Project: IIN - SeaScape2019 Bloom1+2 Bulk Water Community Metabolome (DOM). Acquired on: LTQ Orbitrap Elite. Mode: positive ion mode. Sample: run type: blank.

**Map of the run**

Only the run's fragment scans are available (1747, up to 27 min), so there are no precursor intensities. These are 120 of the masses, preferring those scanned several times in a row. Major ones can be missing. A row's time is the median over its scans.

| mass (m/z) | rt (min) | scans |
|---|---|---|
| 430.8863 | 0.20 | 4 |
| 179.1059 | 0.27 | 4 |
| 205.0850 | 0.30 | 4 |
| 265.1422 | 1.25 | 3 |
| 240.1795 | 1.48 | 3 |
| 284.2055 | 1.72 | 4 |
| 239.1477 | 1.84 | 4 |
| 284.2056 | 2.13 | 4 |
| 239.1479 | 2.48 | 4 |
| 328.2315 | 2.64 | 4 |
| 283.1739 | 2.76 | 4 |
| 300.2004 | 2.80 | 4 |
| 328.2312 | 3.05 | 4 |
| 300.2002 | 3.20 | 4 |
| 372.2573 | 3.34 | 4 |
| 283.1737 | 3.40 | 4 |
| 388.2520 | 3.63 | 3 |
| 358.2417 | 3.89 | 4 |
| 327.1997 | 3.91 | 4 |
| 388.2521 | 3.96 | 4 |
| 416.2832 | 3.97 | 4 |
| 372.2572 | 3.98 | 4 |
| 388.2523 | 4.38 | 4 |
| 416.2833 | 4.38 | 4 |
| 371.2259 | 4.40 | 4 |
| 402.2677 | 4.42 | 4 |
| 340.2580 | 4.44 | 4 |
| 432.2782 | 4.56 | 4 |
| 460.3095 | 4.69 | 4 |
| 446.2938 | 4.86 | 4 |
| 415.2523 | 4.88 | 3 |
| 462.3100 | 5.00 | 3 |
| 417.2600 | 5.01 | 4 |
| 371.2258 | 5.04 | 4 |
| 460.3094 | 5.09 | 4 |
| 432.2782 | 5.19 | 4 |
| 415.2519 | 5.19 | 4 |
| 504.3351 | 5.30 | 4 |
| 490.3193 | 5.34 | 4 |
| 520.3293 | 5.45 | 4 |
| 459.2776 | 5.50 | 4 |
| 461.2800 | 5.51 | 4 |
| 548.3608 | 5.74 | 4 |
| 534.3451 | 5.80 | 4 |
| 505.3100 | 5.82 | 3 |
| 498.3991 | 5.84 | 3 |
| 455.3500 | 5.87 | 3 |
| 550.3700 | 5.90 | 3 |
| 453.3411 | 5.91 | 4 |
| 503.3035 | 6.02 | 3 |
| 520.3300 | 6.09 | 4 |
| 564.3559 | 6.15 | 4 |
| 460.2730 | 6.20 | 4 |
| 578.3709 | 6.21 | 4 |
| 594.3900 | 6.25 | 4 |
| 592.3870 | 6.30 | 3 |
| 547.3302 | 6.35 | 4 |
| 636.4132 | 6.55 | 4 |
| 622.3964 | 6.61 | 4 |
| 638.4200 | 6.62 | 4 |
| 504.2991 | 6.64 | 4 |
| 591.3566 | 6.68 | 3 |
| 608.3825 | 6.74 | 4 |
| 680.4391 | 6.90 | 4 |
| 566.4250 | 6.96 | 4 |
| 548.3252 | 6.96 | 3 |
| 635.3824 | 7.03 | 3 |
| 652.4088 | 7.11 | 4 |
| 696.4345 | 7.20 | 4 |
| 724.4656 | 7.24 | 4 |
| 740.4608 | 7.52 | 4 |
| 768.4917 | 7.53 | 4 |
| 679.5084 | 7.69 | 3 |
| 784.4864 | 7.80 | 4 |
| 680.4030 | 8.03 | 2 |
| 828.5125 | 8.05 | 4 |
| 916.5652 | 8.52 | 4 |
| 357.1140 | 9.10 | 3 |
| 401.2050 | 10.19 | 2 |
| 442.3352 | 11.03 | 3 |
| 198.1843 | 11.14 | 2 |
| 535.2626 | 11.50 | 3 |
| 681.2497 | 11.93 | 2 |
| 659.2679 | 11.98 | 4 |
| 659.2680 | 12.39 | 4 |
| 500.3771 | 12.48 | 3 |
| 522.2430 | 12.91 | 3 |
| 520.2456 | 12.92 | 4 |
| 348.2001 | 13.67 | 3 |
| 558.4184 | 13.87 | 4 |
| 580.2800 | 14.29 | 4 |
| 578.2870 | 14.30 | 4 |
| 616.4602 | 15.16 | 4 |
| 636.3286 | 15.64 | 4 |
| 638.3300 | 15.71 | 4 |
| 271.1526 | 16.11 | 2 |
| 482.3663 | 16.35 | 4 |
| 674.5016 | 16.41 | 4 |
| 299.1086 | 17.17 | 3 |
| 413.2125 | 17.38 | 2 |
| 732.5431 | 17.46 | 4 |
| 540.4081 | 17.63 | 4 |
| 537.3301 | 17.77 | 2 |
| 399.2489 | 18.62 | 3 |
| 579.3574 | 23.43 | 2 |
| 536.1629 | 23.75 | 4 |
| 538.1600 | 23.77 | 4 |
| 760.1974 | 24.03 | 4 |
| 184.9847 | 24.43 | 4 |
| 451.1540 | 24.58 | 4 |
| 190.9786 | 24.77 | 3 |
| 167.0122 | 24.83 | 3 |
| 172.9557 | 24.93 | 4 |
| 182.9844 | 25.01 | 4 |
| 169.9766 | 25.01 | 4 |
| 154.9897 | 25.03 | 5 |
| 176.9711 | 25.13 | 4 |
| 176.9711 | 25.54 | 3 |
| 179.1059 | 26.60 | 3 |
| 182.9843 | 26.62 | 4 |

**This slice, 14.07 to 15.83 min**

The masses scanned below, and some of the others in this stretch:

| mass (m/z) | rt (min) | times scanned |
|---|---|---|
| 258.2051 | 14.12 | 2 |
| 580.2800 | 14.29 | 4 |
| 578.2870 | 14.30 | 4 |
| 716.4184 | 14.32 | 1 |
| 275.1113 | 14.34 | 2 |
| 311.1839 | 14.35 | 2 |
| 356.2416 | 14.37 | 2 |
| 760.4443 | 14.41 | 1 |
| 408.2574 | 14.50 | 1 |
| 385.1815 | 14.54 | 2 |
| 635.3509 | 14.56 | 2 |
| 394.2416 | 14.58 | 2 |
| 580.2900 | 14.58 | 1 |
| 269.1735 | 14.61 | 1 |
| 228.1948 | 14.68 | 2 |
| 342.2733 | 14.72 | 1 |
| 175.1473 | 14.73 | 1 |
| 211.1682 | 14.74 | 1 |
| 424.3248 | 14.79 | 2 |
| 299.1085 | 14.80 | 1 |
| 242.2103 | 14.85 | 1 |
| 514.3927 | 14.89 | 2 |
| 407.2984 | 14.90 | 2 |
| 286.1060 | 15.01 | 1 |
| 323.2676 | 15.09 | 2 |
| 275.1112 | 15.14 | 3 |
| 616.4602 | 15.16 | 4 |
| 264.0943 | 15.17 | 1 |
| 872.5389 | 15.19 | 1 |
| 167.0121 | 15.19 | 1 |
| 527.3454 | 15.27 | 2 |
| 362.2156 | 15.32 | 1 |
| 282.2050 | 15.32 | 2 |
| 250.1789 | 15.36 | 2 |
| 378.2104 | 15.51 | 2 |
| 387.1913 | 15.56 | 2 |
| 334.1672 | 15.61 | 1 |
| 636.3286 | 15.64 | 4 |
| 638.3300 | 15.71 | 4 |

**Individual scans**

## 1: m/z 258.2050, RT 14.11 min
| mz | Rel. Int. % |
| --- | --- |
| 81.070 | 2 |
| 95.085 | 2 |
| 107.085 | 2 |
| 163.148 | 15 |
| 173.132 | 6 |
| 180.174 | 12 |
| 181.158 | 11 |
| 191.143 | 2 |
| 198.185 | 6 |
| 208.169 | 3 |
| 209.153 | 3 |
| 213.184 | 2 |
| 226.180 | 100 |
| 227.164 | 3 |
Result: Likely formula C14H27NO3 ([M+H]+, ion C14H28NO3+). Estimated probability 0.97. Class: Fatty Acyls.
Candidates for C14H27NO3 [M+H]+, with the chance of each:
- COC(=O)CCCCCCCCCCCC(N)=O (in silico): 9%
- 14-amino-14-oxotetradecanoic acid, NC(=O)CCCCCCCCCCCCC(=O)O (in silico): 3%
- something else: 88%
Peak formulas, by exact mass:
- 163.148 C12H19+
- 173.132 C13H17+
- 180.174 C12H22N+
- 181.158 C12H21O+
- 198.185 C12H24NO+
- 226.180 C13H24NO2+

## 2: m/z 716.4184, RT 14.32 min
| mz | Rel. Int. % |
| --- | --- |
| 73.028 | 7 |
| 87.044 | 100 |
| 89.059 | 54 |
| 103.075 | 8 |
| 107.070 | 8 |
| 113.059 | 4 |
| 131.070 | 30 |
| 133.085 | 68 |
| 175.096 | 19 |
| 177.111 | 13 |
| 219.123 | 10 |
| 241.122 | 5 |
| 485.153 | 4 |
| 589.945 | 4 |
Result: Candidate ion formulas, none certain: C36H62NO13+ 0.67. If right, neutral C36H58O13, [M+NH4]+. Assuming C36H62NO13+: assigned product ions: 241.122 C16H17O2+, 177.111 C8H17O4+, 175.096 C8H15O4+, 133.085 C6H13O3+, 131.070 C6H11O3+, 113.059 C6H9O2+, 107.070 C4H11O3+, 103.075 C5H11O2+, 89.059 C4H9O2+, 87.044 C4H7O2+, 73.028 C3H5O2+. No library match.

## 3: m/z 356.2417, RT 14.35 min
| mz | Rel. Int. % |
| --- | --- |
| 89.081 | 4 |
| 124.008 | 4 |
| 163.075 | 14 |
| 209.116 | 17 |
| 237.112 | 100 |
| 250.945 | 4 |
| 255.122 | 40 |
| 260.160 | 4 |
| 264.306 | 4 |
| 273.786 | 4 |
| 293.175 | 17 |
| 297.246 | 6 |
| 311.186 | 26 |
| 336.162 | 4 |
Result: Tentative composition C19H34NO5+. This spectrum alone may not be enough to confirm it.

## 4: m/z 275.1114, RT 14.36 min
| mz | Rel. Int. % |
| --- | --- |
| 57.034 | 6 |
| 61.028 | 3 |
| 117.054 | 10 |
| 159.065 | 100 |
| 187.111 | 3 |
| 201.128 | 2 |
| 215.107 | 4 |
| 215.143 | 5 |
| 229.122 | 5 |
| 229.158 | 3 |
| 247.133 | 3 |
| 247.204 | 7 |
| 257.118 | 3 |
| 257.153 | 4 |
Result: Tentative composition C12H19O7+. Estimated probability 0.57.
Candidates for C12H18O7 [M+H]+, with the chance of each:
- 2,3-diacetyloxypropyl 4-oxopentanoate, CC(=O)CCC(=O)OCC(COC(C)=O)OC(C)=O: 9%
- CC(=O)CCC(=O)OC(COC(C)=O)COC(C)=O (in silico): 8%
- something else: 83%
Peak formulas, by exact mass:
- 57.034 C3H5O+
- 117.054 C5H9O3+
- 159.065 C7H11O4+

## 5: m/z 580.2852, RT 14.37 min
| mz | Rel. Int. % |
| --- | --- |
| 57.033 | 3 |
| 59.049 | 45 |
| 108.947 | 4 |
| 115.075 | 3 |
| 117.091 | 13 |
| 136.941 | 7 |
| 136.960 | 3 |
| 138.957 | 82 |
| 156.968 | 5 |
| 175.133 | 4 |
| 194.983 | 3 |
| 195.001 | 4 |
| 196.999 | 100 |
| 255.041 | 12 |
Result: By mass alone: 117.091 C6H13O2+, 59.049 C3H7O+. Candidate ion formulas, none certain: C26H47NO11P+ 0.42. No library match.

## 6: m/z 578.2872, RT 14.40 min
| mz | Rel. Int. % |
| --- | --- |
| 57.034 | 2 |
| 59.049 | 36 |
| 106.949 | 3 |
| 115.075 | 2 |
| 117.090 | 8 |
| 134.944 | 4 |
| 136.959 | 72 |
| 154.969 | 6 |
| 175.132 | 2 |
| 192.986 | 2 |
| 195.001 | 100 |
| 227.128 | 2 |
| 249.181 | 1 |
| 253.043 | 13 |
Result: By mass alone: 117.090 C6H13O2+, 59.049 C3H7O+. No confident formula. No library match.

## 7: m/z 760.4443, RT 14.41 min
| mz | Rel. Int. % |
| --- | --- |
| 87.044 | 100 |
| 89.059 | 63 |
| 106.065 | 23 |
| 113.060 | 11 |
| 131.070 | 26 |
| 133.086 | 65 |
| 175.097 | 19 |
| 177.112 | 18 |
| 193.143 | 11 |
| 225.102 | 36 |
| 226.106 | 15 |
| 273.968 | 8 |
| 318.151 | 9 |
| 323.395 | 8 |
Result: By mass alone: 133.086 C6H13O3+, 131.070 C6H11O3+, 113.060 C6H9O2+, 106.065 C7H8N+, 89.059 C4H9O2+, 87.044 C4H7O2+. Commonly read as 133.086 (polyethylene glycol unit), 89.059 (polyethylene glycol unit), though other structures fit. No confident formula. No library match.

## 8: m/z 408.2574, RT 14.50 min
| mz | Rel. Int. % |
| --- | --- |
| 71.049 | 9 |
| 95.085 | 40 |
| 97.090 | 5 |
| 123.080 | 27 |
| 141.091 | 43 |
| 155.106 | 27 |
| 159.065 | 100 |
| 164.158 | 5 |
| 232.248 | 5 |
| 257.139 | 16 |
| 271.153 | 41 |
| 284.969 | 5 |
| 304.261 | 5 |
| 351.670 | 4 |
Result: Candidate ion formulas, none certain: C19H38NO8+ 0.67. If right, neutral C19H34O8, [M+NH4]+. Assuming C19H38NO8+: peaks explained: 159.065 C7H11O4+, 155.106 C9H15O2+, 141.091 C8H13O2+, 123.080 C8H11O+, 95.085 C7H11+, 71.049 C4H7O+. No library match.

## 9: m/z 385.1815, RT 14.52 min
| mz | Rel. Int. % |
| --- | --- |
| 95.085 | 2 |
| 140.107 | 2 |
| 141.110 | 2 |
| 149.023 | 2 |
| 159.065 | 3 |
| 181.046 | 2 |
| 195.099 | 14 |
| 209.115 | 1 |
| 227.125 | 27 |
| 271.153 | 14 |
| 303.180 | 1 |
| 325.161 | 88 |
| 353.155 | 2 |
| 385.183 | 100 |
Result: Likely formula C17H30O8 ([M+Na]+, ion C17H30NaO8+). Estimated probability 0.99.
Peak formulas, by exact mass:
- 195.099 C9H16NaO3+
- 227.125 C10H20NaO4+
- 271.153 C14H23O5+
- 325.161 C15H26NaO6+
- 385.183 C17H30NaO8+ (precursor)

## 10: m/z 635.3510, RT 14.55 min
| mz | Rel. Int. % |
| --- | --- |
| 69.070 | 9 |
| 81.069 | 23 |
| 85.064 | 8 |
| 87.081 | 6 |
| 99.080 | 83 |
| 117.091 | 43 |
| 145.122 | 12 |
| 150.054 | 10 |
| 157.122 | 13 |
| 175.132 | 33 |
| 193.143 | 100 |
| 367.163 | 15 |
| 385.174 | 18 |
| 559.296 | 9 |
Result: Likely formula C33H50N2O10 ([M+H]+, ion C33H51N2O10+). Estimated probability 0.92. Class: Benzene and substituted derivatives.
Peak formulas, by exact mass:
- 69.070 C5H9+
- 81.069 C6H9+
- 85.064 C5H9O+
- 87.081 C5H11O+
- 99.080 C6H11O+
- 117.091 C6H13O2+
- 145.122 C8H17O2+
- 150.054 C8H8NO2+
- 157.122 C9H17O2+
- 175.132 C9H19O3+
- 193.143 C9H21O4+
- 385.174 C21H25N2O5+

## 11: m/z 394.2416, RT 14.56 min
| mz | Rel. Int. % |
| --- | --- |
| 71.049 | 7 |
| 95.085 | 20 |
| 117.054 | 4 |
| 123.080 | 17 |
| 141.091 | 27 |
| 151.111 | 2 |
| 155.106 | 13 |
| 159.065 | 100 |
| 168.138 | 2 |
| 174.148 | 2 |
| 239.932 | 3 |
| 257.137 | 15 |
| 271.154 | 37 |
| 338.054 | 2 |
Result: By mass alone: 159.065 C7H11O4+, 155.106 C9H15O2+, 141.091 C8H13O2+, 123.080 C8H11O+, 95.085 C7H11+, 71.049 C4H7O+. Candidate ion formulas, none certain: C18H36NO8+ 0.46. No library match.

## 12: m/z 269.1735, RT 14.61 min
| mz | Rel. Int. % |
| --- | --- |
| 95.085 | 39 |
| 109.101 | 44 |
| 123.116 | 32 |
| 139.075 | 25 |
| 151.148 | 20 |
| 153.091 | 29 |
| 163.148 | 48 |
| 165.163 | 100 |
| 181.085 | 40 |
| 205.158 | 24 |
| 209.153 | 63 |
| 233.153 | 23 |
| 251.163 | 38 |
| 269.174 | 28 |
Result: The ion is C15H25O4+. Estimated probability 0.99.
Peak formulas, by exact mass:
- 95.085 C7H11+
- 109.101 C8H13+
- 123.116 C9H15+
- 139.075 C8H11O2+
- 151.148 C11H19+
- 153.091 C9H13O2+
- 163.148 C12H19+
- 165.163 C12H21+
- 181.085 C10H13O3+
- 205.158 C14H21O+
- 209.153 C13H21O2+
- 233.153 C15H21O2+
- 251.163 C15H23O3+
- 269.174 C15H25O4+ (precursor)

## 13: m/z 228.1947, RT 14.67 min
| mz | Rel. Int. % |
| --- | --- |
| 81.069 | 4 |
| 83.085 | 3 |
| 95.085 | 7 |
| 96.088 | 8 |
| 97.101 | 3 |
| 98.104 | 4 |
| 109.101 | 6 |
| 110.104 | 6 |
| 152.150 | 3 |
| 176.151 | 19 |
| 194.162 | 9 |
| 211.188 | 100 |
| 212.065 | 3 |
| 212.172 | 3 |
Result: Tentative composition C13H26NO2+. Some main peaks are unassigned, so the spectrum may be mixed.

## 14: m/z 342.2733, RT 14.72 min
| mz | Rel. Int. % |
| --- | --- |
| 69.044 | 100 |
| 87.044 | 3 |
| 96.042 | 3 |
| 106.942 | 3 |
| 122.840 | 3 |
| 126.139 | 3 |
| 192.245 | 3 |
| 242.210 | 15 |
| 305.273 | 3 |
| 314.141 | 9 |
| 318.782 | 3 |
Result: By mass alone: 69.044 C3H5N2+. Candidate ion formulas, none certain: C18H36N3O3+ 0.50. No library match.

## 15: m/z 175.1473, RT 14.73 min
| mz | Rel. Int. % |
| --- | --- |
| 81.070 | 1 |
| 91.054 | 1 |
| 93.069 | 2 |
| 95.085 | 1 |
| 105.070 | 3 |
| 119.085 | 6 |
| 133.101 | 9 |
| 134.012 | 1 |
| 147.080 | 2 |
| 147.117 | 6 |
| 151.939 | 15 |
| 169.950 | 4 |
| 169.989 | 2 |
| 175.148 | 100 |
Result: The ion is C13H19+. Estimated probability 1.00.
Peak formulas, by exact mass:
- 81.070 C6H9+
- 91.054 C7H7+
- 93.069 C7H9+
- 95.085 C7H11+
- 105.070 C8H9+
- 119.085 C9H11+
- 133.101 C10H13+
- 147.117 C11H15+
- 175.148 C13H19+ (precursor)

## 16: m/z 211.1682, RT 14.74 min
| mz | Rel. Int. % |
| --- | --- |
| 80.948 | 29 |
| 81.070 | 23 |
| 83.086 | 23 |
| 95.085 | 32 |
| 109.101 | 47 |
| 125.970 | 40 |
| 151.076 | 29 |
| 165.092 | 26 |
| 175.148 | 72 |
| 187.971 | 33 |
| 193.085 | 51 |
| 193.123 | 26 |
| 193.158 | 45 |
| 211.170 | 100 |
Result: The ion is C13H23O2+.

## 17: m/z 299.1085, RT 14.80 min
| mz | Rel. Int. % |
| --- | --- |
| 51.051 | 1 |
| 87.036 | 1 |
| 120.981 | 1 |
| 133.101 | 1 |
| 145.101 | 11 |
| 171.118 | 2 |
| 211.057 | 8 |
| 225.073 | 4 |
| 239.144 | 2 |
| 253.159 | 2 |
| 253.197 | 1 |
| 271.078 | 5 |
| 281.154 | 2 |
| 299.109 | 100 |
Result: Tentatively Triethyl citrate, CCOC(=O)CC(O)(CC(=O)OCC)C(=O)OCC (C12H20O7, [M+Na]+). Estimated probability 0.58. Class: Carboxylic acids and derivatives.
Candidates for C12H20O7 [M+Na]+, with the chance of each:
- Triethyl citrate, CCOC(=O)CC(O)(CC(=O)OCC)C(=O)OCC: 58%
- something else: 42%
Peak formulas, by exact mass:
- 133.101 C10H13+
- 145.101 C11H13+
- 211.057 C8H12NaO5+
- 225.073 C9H14NaO5+
- 271.078 C10H16NaO7+
- 299.109 C12H20NaO7+ (precursor)

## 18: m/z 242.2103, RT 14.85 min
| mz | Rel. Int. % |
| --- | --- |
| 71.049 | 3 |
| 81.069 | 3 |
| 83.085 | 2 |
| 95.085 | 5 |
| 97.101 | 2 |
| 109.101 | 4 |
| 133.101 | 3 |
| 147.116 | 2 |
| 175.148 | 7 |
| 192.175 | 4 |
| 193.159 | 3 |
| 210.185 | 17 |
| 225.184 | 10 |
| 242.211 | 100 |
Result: [M+H]+ of C14H27NO2; a weak lead is methyl (Z)-13-aminotridec-8-enoate, COC(=O)CCCCCCC=CCCCCN or something close to it. Estimated probability 0.53.
Peak formulas, by exact mass:
- 71.049 C4H7O+
- 81.069 C6H9+
- 83.085 C6H11+
- 95.085 C7H11+
- 97.101 C7H13+
- 109.101 C8H13+
- 133.101 C10H13+
- 147.116 C11H15+
- 175.148 C13H19+
- 192.175 C13H22N+
- 193.159 C13H21O+
- 210.185 C13H24NO+
- 225.184 C14H25O2+
- 242.211 C14H28NO2+ (precursor)

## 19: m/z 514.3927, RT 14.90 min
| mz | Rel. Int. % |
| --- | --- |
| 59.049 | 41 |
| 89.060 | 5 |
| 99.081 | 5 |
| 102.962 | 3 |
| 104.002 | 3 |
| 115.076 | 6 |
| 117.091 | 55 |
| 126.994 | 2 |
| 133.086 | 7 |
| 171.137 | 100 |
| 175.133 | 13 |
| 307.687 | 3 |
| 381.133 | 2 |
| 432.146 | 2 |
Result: Likely formula C25H52O9 ([M+NH4]+, ion C25H56NO9+). Estimated probability 0.85. Class: Organooxygen compounds. This scan alone may not settle the call.
Candidates for C25H52O9 [M+NH4]+, with the chance of each:
- COC(C)COC(C)COC(C)COC(C)COC(C)COC(C)COC(C)COC(C)CO: 14%
- COCC(C)OCC(C)OCC(C)OCC(C)OCC(C)OCC(C)OCC(C)OCC(C)O: 7%
- something else: 79%
Peak formulas, by exact mass:
- 59.049 C3H7O+
- 89.060 C4H9O2+
- 99.081 C6H11O+
- 115.076 C6H11O2+
- 117.091 C6H13O2+
- 133.086 C6H13O3+
- 171.137 C10H19O2+
- 175.133 C9H19O3+

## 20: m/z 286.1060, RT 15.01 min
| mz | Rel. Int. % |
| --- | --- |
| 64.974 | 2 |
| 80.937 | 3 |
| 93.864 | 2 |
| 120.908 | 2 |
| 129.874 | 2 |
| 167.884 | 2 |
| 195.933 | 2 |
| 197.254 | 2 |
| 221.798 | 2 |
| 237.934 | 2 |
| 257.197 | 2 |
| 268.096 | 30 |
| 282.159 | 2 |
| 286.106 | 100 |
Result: Likely formula C16H15NO4 ([M+H]+, ion C16H16NO4+). Estimated probability 0.90.
Candidates for C16H15NO4 [M+H]+, with the chance of each:
- Coumarin 343, O=C(O)c1cc2cc3c4c(c2oc1=O)CCCN4CCC3: 41%
- something else: 59%
Peak formulas, by exact mass:
- 268.096 C16H14NO3+
- 286.106 C16H16NO4+ (precursor)

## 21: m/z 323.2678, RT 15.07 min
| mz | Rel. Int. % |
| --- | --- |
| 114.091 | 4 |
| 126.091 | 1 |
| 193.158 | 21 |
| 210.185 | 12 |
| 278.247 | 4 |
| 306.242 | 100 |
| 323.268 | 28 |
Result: The ion is C19H35N2O2+. Estimated probability 0.96.
Peak formulas, by exact mass:
- 114.091 C6H12NO+
- 193.158 C13H21O+
- 210.185 C13H24NO+
- 306.242 C19H32NO2+
- 323.268 C19H35N2O2+ (precursor)

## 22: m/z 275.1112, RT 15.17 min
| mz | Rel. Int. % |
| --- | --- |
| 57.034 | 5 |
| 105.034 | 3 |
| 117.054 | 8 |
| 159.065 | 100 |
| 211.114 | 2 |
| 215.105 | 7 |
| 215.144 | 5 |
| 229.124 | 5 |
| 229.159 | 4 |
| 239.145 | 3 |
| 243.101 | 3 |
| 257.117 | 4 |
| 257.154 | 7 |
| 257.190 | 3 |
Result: Tentative composition C12H19O7+. Estimated probability 0.57.
Candidates for C12H18O7 [M+H]+, with the chance of each:
- 2,3-diacetyloxypropyl 4-oxopentanoate, CC(=O)CCC(=O)OCC(COC(C)=O)OC(C)=O: 9%
- CC(=O)CCC(=O)OC(COC(C)=O)COC(C)=O (in silico): 8%
- something else: 83%
Peak formulas, by exact mass:
- 57.034 C3H5O+
- 117.054 C5H9O3+
- 159.065 C7H11O4+

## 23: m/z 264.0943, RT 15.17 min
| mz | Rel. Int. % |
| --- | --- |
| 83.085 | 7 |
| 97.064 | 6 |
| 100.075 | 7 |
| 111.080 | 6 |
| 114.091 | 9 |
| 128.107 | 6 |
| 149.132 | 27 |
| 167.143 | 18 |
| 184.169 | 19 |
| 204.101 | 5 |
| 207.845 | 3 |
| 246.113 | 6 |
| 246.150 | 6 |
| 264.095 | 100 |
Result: Tentative composition C11H23BrNO+.

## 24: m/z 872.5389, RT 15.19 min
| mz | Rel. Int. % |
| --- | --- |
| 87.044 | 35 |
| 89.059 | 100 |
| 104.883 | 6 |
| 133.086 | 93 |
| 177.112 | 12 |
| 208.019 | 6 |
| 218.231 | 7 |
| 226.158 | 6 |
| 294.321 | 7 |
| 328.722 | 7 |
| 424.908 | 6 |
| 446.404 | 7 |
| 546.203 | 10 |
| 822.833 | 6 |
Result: By mass alone: 133.086 C6H13O3+, 89.059 C4H9O2+, 87.044 C4H7O2+. Commonly read as 133.086 (polyethylene glycol unit), 89.059 (polyethylene glycol unit), though other structures fit. No confident formula. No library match.

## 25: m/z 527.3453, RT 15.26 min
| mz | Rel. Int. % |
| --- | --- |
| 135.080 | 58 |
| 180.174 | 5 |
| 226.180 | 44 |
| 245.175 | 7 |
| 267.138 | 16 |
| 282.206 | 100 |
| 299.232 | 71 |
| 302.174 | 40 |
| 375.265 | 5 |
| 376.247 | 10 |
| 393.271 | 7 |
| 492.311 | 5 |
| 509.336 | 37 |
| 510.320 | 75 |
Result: The ion is C31H47N2O5+. Estimated probability 1.00. Class: Benzene and substituted derivatives.
Peak formulas, by exact mass:
- 135.080 C9H11O+
- 180.174 C12H22N+
- 226.180 C13H24NO2+
- 245.175 C13H25O4+
- 267.138 C18H19O2+
- 282.206 C16H28NO3+
- 299.232 C16H31N2O3+
- 302.174 C18H24NO3+
- 376.247 C22H34NO4+
- 509.336 C31H45N2O4+
- 510.320 C31H44NO5+

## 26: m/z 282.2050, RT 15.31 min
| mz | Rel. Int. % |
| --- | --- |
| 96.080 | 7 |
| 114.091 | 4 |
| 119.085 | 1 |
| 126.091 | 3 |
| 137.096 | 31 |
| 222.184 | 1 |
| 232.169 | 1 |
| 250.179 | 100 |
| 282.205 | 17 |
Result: The ion is C16H28NO3+. Estimated probability 0.99.
Peak formulas, by exact mass:
- 96.080 C6H10N+
- 114.091 C6H12NO+
- 137.096 C9H13O+
- 250.179 C15H24NO2+
- 282.205 C16H28NO3+ (precursor)

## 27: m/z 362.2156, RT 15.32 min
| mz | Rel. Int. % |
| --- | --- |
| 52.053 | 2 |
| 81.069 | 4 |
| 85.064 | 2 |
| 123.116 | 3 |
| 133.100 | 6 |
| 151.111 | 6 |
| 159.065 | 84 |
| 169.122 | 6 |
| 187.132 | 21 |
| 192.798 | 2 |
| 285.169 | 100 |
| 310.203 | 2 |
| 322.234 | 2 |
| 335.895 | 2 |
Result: The ion is C17H32NO7+. Estimated probability 1.00. Class: Glycerolipids.
Peak formulas, by exact mass:
- 133.100 C10H13+
- 151.111 C10H15O+
- 159.065 C7H11O4+
- 169.122 C10H17O2+
- 187.132 C10H19O3+
- 285.169 C15H25O5+

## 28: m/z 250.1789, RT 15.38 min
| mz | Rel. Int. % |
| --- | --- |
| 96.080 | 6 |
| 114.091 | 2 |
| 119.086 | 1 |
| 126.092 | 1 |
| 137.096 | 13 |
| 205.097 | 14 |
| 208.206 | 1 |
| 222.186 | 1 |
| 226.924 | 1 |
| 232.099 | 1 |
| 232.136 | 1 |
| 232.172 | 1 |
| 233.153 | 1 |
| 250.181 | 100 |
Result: Likely formula C15H23NO2 ([M+H]+, ion C15H24NO2+). Estimated probability 0.71.
Peak formulas, by exact mass:
- 96.080 C6H10N+
- 114.091 C6H12NO+
- 119.086 C9H11+
- 126.092 C7H12NO+
- 137.096 C9H13O+
- 222.186 C14H24NO+
- 233.153 C15H21O2+
- 250.181 C15H24NO2+ (precursor)

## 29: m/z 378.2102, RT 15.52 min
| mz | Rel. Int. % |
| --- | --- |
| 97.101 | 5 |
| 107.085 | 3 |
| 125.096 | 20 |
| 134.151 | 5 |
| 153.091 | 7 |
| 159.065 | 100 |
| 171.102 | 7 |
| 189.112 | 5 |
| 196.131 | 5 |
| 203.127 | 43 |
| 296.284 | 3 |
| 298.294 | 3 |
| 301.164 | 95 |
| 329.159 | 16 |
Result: Likely formula C17H28O8 ([M+NH4]+, ion C17H32NO8+). Estimated probability 0.99.
Candidates for C17H28O8 [M+NH4]+, with the chance of each:
- COC(=O)CCCCCCCC(=O)OC(COC(C)=O)COC(C)=O (in silico): 12%
- COC(=O)CCCCCCCC(=O)OCC(COC(C)=O)OC(C)=O (in silico): 3%
- something else: 85%
Peak formulas, by exact mass:
- 97.101 C7H13+
- 125.096 C8H13O+
- 153.091 C9H13O2+
- 159.065 C7H11O4+
- 189.112 C9H17O4+
- 203.127 C10H19O4+
- 301.164 C15H25O6+
- 329.159 C16H25O7+

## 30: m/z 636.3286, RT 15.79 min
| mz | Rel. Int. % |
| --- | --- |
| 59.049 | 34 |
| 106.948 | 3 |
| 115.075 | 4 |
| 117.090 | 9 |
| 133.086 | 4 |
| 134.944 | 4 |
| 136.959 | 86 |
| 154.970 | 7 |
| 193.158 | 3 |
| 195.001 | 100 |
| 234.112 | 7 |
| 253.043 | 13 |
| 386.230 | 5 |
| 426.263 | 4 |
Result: By mass alone: 117.090 C6H13O2+, 59.049 C3H7O+. No confident formula. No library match.

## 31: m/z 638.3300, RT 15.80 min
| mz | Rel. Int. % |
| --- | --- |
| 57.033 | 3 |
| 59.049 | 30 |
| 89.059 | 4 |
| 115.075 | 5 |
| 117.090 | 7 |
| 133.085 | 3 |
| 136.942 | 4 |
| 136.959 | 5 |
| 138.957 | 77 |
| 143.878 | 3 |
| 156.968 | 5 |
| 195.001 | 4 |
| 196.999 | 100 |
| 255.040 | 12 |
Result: By mass alone: 117.090 C6H13O2+, 59.049 C3H7O+. No confident formula. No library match.

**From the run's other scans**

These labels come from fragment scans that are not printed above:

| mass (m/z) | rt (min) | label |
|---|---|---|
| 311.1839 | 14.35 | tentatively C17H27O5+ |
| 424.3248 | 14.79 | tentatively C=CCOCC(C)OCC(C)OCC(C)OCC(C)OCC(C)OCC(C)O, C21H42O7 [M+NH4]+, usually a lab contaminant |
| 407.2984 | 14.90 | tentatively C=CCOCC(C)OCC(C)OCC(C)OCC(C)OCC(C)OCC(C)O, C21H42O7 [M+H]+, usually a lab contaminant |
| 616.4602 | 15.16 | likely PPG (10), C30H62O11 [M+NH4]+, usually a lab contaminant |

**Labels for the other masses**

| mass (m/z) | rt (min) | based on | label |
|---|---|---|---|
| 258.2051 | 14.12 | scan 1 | probably C14H27NO3 [M+H]+ |
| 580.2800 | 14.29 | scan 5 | unknown |
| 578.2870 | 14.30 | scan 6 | unknown |
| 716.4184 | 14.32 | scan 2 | unknown |
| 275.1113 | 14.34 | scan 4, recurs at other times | tentatively C12H19O7+ (perhaps background, or a peak's tail) |
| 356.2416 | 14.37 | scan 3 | tentatively C19H34NO5+ |
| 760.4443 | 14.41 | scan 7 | unknown |
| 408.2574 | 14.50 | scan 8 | unknown |
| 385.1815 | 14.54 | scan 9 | probably C17H30O8 [M+Na]+ |
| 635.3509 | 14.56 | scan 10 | probably C33H50N2O10 [M+H]+ |
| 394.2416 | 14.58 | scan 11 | unknown |
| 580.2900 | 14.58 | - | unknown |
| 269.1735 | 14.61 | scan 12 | C15H25O4+ |
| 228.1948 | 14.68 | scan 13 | tentatively C13H26NO2+ (the spectrum may be mixed) |
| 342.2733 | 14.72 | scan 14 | unknown |
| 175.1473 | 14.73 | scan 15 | C13H19+ |
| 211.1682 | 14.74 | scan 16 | probably C13H23O2+ |
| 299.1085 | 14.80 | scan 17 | tentatively Triethyl citrate, C12H20O7 [M+Na]+, usually a lab contaminant |
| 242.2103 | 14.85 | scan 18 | tentatively methyl (Z)-13-aminotridec-8-enoate or an isomer, C14H27NO2 [M+H]+ |
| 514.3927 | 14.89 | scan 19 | probably C25H52O9 [M+NH4]+ |
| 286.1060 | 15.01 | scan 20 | probably C16H15NO4 [M+H]+ |
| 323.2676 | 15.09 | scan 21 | C19H35N2O2+ |
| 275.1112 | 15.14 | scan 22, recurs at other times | tentatively C12H19O7+ (perhaps background, or a peak's tail) |
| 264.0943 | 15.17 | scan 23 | tentatively C11H23BrNO+ |
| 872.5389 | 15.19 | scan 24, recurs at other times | unknown (perhaps background, or a peak's tail) |
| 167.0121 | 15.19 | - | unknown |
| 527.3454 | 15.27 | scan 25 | C31H47N2O5+ |
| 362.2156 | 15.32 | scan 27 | C17H32NO7+ |
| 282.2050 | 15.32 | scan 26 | C16H28NO3+ |
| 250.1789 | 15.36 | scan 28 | probably C15H23NO2 [M+H]+ |
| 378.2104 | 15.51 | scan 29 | probably C17H28O8 [M+NH4]+ |
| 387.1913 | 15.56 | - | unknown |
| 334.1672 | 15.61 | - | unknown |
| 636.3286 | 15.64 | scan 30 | unknown |
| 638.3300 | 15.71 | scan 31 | unknown |